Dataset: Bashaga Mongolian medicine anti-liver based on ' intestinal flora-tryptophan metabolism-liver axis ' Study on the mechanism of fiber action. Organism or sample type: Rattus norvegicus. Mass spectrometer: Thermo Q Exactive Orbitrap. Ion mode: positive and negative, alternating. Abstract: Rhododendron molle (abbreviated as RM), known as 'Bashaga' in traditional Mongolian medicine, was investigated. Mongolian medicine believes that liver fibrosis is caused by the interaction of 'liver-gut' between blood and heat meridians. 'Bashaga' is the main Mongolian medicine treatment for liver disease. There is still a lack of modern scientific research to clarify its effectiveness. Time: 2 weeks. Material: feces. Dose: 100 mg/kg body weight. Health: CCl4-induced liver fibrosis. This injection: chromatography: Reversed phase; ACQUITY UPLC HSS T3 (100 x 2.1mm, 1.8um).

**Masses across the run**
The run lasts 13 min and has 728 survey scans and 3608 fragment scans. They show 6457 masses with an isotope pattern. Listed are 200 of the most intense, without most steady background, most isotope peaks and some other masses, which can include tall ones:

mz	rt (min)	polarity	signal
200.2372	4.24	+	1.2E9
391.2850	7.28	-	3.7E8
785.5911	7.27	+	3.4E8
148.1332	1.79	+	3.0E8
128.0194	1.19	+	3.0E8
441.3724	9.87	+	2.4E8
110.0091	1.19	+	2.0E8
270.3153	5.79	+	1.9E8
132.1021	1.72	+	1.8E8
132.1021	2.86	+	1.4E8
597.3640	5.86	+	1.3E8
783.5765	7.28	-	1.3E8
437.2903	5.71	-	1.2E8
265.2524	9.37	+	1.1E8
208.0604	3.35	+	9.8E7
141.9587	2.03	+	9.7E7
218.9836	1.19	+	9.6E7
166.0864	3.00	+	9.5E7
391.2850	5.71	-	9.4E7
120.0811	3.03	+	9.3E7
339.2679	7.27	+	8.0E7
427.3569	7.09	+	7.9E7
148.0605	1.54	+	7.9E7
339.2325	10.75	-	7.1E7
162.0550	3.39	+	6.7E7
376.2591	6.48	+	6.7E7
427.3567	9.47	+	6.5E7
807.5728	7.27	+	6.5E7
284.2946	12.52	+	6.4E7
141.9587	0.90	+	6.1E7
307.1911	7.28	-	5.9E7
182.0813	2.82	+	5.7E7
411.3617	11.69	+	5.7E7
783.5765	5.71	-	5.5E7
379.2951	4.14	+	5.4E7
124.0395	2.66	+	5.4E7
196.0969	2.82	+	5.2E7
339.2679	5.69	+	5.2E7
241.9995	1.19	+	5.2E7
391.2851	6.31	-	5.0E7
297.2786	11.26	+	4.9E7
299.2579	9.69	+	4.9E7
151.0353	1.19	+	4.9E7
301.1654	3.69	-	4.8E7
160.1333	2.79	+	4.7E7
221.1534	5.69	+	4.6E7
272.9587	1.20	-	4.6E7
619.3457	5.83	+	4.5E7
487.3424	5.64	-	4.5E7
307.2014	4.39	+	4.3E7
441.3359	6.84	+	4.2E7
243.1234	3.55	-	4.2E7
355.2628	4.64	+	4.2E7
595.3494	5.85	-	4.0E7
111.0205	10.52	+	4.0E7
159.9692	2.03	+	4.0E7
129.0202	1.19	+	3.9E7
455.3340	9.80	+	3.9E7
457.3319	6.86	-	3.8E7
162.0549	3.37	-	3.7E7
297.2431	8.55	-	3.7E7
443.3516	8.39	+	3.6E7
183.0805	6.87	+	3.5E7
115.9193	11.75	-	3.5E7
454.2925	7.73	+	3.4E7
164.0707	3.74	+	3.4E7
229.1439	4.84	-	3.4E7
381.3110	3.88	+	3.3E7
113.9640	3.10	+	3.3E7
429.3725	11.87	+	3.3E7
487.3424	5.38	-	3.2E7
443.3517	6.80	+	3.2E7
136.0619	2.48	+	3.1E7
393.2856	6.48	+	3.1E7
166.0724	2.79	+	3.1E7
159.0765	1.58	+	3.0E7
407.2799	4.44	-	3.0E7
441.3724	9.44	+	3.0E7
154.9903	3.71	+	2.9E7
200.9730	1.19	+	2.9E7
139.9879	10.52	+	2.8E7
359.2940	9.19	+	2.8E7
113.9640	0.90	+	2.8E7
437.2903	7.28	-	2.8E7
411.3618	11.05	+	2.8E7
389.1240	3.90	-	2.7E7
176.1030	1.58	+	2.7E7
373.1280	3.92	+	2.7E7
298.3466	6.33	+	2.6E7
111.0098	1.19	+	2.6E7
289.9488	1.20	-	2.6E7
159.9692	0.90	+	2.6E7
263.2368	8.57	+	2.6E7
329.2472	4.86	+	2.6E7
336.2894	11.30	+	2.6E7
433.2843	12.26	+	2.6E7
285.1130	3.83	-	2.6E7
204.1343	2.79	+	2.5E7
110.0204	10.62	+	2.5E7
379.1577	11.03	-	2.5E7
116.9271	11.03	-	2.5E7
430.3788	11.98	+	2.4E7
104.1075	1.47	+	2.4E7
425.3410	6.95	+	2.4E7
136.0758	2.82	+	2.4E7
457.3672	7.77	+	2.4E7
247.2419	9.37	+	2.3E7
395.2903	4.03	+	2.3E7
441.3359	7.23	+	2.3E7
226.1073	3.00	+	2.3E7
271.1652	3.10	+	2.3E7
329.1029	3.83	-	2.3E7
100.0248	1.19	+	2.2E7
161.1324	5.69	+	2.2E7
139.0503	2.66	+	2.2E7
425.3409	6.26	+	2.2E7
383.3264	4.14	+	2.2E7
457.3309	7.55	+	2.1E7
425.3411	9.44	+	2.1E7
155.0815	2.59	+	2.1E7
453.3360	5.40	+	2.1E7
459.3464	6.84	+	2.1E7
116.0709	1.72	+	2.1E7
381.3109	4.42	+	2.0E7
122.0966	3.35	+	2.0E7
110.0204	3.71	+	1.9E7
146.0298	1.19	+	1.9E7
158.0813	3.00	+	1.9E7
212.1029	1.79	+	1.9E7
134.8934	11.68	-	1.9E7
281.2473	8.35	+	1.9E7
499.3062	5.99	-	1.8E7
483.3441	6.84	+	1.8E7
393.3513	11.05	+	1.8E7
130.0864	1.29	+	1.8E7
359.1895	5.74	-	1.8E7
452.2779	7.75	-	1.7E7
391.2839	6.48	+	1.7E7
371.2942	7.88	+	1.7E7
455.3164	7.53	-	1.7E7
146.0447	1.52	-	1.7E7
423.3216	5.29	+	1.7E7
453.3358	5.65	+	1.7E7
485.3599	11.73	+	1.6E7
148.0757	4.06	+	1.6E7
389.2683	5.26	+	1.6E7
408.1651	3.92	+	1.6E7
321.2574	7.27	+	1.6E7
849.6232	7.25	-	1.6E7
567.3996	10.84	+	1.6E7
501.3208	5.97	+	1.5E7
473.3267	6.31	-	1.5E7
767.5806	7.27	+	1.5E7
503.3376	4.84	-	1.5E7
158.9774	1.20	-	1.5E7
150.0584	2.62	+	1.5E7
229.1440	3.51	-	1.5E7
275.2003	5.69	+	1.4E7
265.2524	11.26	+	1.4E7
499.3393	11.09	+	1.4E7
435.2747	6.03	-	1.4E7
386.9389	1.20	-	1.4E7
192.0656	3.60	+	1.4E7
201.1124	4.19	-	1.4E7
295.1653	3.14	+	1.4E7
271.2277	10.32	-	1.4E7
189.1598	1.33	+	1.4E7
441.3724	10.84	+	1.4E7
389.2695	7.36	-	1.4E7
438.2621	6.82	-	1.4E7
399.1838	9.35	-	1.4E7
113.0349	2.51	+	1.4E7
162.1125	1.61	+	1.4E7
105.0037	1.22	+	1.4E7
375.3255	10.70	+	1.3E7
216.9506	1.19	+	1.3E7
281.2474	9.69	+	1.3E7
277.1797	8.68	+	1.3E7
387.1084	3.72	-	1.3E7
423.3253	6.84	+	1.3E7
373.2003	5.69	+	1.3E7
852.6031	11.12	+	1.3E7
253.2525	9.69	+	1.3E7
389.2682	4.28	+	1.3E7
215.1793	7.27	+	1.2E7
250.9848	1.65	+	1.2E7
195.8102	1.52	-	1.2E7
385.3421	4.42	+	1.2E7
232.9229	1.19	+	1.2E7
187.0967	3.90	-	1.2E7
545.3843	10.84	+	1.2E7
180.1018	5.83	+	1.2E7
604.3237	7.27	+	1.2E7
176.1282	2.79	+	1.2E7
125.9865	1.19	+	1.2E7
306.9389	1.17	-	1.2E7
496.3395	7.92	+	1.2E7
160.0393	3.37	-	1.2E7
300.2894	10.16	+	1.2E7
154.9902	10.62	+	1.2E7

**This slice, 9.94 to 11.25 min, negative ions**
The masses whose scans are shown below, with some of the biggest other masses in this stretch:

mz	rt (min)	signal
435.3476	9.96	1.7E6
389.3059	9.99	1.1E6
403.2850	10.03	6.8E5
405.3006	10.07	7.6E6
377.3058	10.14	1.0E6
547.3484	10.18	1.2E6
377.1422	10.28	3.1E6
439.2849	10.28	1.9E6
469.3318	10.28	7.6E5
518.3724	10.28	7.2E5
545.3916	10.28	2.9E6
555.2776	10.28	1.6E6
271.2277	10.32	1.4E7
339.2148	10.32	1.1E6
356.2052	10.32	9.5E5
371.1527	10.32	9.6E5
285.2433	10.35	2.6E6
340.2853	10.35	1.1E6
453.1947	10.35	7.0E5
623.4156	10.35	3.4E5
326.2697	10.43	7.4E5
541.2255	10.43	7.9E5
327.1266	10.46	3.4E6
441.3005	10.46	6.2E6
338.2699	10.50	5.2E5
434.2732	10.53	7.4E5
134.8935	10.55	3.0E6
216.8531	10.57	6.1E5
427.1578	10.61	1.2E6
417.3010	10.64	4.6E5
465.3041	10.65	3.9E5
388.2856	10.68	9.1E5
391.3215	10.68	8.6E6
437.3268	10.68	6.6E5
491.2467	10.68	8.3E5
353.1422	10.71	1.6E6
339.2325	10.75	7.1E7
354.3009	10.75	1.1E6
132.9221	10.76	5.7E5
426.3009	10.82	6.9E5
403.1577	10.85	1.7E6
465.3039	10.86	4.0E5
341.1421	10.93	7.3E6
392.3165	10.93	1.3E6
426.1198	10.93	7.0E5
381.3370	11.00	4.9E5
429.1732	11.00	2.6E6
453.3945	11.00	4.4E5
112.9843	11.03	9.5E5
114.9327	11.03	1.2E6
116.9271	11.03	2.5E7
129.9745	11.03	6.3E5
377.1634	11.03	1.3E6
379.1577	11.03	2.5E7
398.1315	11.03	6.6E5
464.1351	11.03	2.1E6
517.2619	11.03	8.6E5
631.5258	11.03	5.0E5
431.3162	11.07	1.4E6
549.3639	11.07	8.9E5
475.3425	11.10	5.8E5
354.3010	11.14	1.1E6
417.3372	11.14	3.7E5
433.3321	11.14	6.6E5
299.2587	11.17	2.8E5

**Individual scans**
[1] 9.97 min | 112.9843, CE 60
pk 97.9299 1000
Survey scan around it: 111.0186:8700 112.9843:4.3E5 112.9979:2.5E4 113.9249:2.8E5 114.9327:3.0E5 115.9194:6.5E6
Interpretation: Reads as inorganic or metal-containing ion. Confidence 0.65.

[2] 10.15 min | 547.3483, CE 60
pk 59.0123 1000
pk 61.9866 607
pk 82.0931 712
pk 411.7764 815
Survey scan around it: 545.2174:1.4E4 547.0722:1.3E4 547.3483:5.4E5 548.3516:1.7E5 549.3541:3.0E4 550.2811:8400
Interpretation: Best ion formula, uncertain: C28H51O10-. A better scan would help confirm this. Some main peaks are unassigned, so the spectrum may be mixed.

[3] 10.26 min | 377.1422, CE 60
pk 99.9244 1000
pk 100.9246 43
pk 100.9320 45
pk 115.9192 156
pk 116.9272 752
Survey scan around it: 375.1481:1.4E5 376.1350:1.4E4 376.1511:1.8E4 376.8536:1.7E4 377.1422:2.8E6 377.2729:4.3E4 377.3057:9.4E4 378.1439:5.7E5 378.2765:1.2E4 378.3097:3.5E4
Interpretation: Likely iron adduct ion: FeC16H32NO3Cl-. Confidence 0.59.

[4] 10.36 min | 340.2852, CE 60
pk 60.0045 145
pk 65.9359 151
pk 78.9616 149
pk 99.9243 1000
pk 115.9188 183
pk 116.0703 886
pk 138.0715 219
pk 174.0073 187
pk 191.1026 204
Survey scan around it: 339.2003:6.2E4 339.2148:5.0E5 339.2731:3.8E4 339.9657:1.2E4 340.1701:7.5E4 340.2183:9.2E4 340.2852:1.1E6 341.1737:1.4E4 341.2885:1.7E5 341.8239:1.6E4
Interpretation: Best ion formula, uncertain: C20H38NO3-. A better scan would help confirm this. Some main peaks are unassigned, so the spectrum may be mixed.

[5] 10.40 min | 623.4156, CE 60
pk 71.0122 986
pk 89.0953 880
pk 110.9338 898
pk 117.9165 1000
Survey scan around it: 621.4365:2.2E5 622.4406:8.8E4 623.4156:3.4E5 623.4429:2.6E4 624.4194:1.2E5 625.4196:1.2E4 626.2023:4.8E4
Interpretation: Best ion formula, uncertain: C35H59O9-. Some main peaks are unassigned, so the spectrum may be mixed.

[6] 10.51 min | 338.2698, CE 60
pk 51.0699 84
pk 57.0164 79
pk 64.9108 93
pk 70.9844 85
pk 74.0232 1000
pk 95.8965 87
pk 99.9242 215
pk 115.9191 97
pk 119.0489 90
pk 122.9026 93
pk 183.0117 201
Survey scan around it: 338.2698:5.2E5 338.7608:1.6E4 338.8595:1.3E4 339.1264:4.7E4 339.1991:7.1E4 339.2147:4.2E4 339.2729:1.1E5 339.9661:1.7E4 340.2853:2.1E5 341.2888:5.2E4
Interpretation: Best ion formula, uncertain: C20H36NO3-. Some main peaks are unassigned, so the spectrum may be mixed.

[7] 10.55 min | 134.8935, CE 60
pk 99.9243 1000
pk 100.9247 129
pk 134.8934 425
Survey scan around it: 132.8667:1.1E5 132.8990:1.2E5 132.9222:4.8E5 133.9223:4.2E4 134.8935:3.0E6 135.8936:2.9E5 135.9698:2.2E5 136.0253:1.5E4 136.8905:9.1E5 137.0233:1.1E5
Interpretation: Reads as inorganic or metal-containing ion. Confidence 0.80.

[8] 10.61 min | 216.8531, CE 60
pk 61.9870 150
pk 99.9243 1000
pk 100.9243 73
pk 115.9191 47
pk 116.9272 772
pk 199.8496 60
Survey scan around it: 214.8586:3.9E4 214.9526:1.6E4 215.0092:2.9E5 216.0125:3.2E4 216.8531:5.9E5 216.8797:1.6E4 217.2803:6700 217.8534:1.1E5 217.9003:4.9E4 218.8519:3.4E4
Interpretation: Reads as inorganic or metal-containing ion. Confidence 0.80.

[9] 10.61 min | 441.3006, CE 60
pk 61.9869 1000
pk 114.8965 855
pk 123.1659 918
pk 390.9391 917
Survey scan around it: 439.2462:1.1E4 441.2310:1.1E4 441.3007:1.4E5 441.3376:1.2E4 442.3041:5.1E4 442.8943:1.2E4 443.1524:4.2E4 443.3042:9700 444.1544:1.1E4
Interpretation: Best ion formula, uncertain: C28H41O4-. Some main peaks are unassigned, so the spectrum may be mixed.

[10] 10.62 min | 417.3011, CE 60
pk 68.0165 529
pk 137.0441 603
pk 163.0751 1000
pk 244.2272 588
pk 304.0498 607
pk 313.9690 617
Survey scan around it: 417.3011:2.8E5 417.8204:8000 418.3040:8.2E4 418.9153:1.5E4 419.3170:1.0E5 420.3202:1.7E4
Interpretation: Best ion formula, uncertain: C26H41O4-. A better scan would help confirm this. Some main peaks are unassigned, so the spectrum may be mixed.

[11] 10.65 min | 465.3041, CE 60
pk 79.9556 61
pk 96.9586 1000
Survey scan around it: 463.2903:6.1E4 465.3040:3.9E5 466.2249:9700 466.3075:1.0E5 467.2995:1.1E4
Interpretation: Likely formula C27H46O4S ([M-H]-, ion C27H45O4S-).

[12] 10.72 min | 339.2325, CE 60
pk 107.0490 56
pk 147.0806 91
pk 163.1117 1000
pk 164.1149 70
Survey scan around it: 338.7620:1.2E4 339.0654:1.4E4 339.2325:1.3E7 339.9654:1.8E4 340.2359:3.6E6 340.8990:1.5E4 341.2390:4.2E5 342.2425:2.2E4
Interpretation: [M-H]- of C23H32O2; best candidate, uncertain: 2,2`-Methylenebis(6-tert-butyl-p-cresol), Cc1cc(Cc2cc(C)cc(C(C)(C)C)c2O)c(O)c(C(C)(C)C)c1.

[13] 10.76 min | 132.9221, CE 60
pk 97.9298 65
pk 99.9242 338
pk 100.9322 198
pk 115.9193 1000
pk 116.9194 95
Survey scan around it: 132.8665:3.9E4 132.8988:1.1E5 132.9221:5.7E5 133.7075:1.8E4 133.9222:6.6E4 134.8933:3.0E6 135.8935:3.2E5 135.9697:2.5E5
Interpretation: Reads as inorganic or metal-containing ion. Confidence 0.80.

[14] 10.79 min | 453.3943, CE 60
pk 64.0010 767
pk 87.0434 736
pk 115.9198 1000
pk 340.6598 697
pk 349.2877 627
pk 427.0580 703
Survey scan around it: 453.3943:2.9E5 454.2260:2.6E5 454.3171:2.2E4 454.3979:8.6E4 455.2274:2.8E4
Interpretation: Best ion formula, uncertain: C28H53O4-. A better scan would help confirm this. Some main peaks are unassigned, so the spectrum may be mixed.

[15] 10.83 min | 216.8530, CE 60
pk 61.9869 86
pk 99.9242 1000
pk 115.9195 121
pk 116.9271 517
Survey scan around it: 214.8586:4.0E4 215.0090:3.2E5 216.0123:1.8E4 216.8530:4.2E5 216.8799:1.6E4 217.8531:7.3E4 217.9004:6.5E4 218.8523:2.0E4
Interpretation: Reads as inorganic or metal-containing ion. Confidence 0.80.

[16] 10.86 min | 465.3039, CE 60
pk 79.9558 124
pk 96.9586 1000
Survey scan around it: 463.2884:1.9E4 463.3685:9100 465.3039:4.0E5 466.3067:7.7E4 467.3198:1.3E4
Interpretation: [M-H]- of C27H46O4S; best candidate, uncertain: cholesterol sulfate, CC(C)CCCC(C)C1CCC2C3CC=C4CC(OS(=O)(=O)O)CCC4(C)C3CCC12C.

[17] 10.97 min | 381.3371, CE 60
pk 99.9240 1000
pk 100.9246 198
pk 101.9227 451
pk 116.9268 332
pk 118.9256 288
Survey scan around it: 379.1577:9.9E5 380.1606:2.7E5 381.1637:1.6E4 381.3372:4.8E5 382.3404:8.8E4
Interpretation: Best ion formula, uncertain: C24H45O3-. Some main peaks are unassigned, so the spectrum may be mixed.

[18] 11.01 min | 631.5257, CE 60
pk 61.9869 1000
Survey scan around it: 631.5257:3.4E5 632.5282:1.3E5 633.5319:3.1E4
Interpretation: Reads as inorganic or metal-containing ion. Confidence 0.65.

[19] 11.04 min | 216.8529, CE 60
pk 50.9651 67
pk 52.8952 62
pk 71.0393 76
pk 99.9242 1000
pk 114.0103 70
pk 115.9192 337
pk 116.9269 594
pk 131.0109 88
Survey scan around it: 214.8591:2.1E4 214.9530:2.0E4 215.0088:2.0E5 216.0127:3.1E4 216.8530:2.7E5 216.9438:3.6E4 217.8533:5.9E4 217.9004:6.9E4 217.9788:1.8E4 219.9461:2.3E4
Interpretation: Reads as inorganic or metal-containing ion. Confidence 0.80.

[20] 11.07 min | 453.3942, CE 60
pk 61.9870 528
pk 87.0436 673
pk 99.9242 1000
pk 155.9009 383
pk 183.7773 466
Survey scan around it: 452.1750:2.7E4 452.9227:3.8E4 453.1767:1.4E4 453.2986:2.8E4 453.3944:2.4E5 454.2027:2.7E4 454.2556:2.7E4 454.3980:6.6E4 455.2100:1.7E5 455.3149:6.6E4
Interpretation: Best ion formula, uncertain: C28H53O4-. A better scan would help confirm this. Some main peaks are unassigned, so the spectrum may be mixed.

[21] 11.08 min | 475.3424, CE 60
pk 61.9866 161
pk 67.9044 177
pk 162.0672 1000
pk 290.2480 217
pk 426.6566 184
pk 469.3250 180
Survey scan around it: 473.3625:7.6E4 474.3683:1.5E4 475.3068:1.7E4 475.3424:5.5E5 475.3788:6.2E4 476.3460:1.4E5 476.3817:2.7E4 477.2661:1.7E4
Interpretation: Best ion formula, uncertain: C29H47O5-.

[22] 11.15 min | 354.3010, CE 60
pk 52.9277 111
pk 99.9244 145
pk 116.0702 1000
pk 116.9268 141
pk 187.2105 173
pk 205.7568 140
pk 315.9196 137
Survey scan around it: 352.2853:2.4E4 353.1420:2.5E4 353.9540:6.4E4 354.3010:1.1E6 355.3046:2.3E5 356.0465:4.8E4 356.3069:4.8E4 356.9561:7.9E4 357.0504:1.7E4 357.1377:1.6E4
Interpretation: Ion formula C21H40NO3-; adduct and structure open. Some main peaks are unassigned, so the spectrum may be mixed.

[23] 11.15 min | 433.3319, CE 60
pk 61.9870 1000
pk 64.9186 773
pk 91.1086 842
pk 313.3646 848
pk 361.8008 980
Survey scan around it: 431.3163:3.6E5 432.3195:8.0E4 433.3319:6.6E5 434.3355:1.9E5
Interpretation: Best ion formula, uncertain: C27H45O4-. Some main peaks are unassigned, so the spectrum may be mixed.

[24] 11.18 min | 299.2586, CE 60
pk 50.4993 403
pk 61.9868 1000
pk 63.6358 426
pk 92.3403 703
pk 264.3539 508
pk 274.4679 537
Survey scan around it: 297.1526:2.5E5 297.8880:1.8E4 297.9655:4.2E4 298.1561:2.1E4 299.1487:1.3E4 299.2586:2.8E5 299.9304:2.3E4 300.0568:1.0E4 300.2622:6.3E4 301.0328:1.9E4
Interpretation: Best ion formula, uncertain: C18H35O3-. A better scan would help confirm this. Some main peaks are unassigned, so the spectrum may be mixed.

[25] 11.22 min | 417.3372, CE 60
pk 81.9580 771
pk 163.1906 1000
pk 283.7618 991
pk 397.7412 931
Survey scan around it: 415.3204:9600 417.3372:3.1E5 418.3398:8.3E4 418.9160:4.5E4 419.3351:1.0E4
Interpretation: Best ion formula, uncertain: C27H45O3-. Some main peaks are unassigned, so the spectrum may be mixed.

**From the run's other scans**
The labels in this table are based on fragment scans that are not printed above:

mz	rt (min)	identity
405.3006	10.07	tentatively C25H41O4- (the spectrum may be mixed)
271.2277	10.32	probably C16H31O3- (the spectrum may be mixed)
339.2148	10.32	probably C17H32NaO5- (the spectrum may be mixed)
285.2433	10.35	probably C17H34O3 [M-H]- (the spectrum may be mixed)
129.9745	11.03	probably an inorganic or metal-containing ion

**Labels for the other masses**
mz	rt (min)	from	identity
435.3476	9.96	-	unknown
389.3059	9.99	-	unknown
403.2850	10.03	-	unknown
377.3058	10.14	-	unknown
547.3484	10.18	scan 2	tentatively C28H51O10- (the spectrum may be mixed)
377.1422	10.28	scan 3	probably an iron adduct ion
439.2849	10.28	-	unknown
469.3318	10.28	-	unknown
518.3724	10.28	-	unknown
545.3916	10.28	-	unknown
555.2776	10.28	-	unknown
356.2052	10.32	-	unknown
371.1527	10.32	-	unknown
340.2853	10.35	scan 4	tentatively C20H38NO3- (the spectrum may be mixed)
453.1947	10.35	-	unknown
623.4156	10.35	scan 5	tentatively C35H59O9- (the spectrum may be mixed)
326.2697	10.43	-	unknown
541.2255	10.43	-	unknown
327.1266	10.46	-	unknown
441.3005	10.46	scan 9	tentatively C28H41O4- (the spectrum may be mixed)
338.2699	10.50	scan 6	tentatively C20H36NO3- (the spectrum may be mixed)
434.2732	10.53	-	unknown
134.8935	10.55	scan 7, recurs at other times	probably an inorganic or metal-containing ion (perhaps background, or a peak's tail)
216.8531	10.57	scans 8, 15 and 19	probably an inorganic or metal-containing ion
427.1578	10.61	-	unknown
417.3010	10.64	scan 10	tentatively C26H41O4- (the spectrum may be mixed)
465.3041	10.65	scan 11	probably C27H46O4S [M-H]-
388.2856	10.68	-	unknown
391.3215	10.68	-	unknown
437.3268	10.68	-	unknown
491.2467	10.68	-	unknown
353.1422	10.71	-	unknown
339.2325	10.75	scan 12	tentatively 2,2`-Methylenebis(6-tert-butyl-p-cresol), C23H32O2 [M-H]-, usually a lab contaminant
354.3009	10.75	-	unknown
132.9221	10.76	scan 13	probably an inorganic or metal-containing ion
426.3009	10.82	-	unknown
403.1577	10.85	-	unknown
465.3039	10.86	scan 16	tentatively cholesterol sulfate, C27H46O4S [M-H]-
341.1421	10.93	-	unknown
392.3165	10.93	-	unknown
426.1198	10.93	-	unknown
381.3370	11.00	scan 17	tentatively C24H45O3- (the spectrum may be mixed)
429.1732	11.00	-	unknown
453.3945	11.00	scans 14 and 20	tentatively C28H53O4- (the spectrum may be mixed)
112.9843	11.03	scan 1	probably an inorganic or metal-containing ion
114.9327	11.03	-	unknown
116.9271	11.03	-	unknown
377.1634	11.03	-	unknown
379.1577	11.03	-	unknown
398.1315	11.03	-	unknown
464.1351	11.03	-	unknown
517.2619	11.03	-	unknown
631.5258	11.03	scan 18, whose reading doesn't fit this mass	unknown
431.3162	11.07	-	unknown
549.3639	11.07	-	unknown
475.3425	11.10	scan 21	tentatively C29H47O5-
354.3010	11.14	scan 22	probably C21H40NO3- (the spectrum may be mixed)
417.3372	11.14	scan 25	tentatively C27H45O3- (the spectrum may be mixed)
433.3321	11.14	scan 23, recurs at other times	tentatively C27H45O4- (the spectrum may be mixed) (perhaps background, or a peak's tail)
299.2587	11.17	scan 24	tentatively C18H35O3- (the spectrum may be mixed)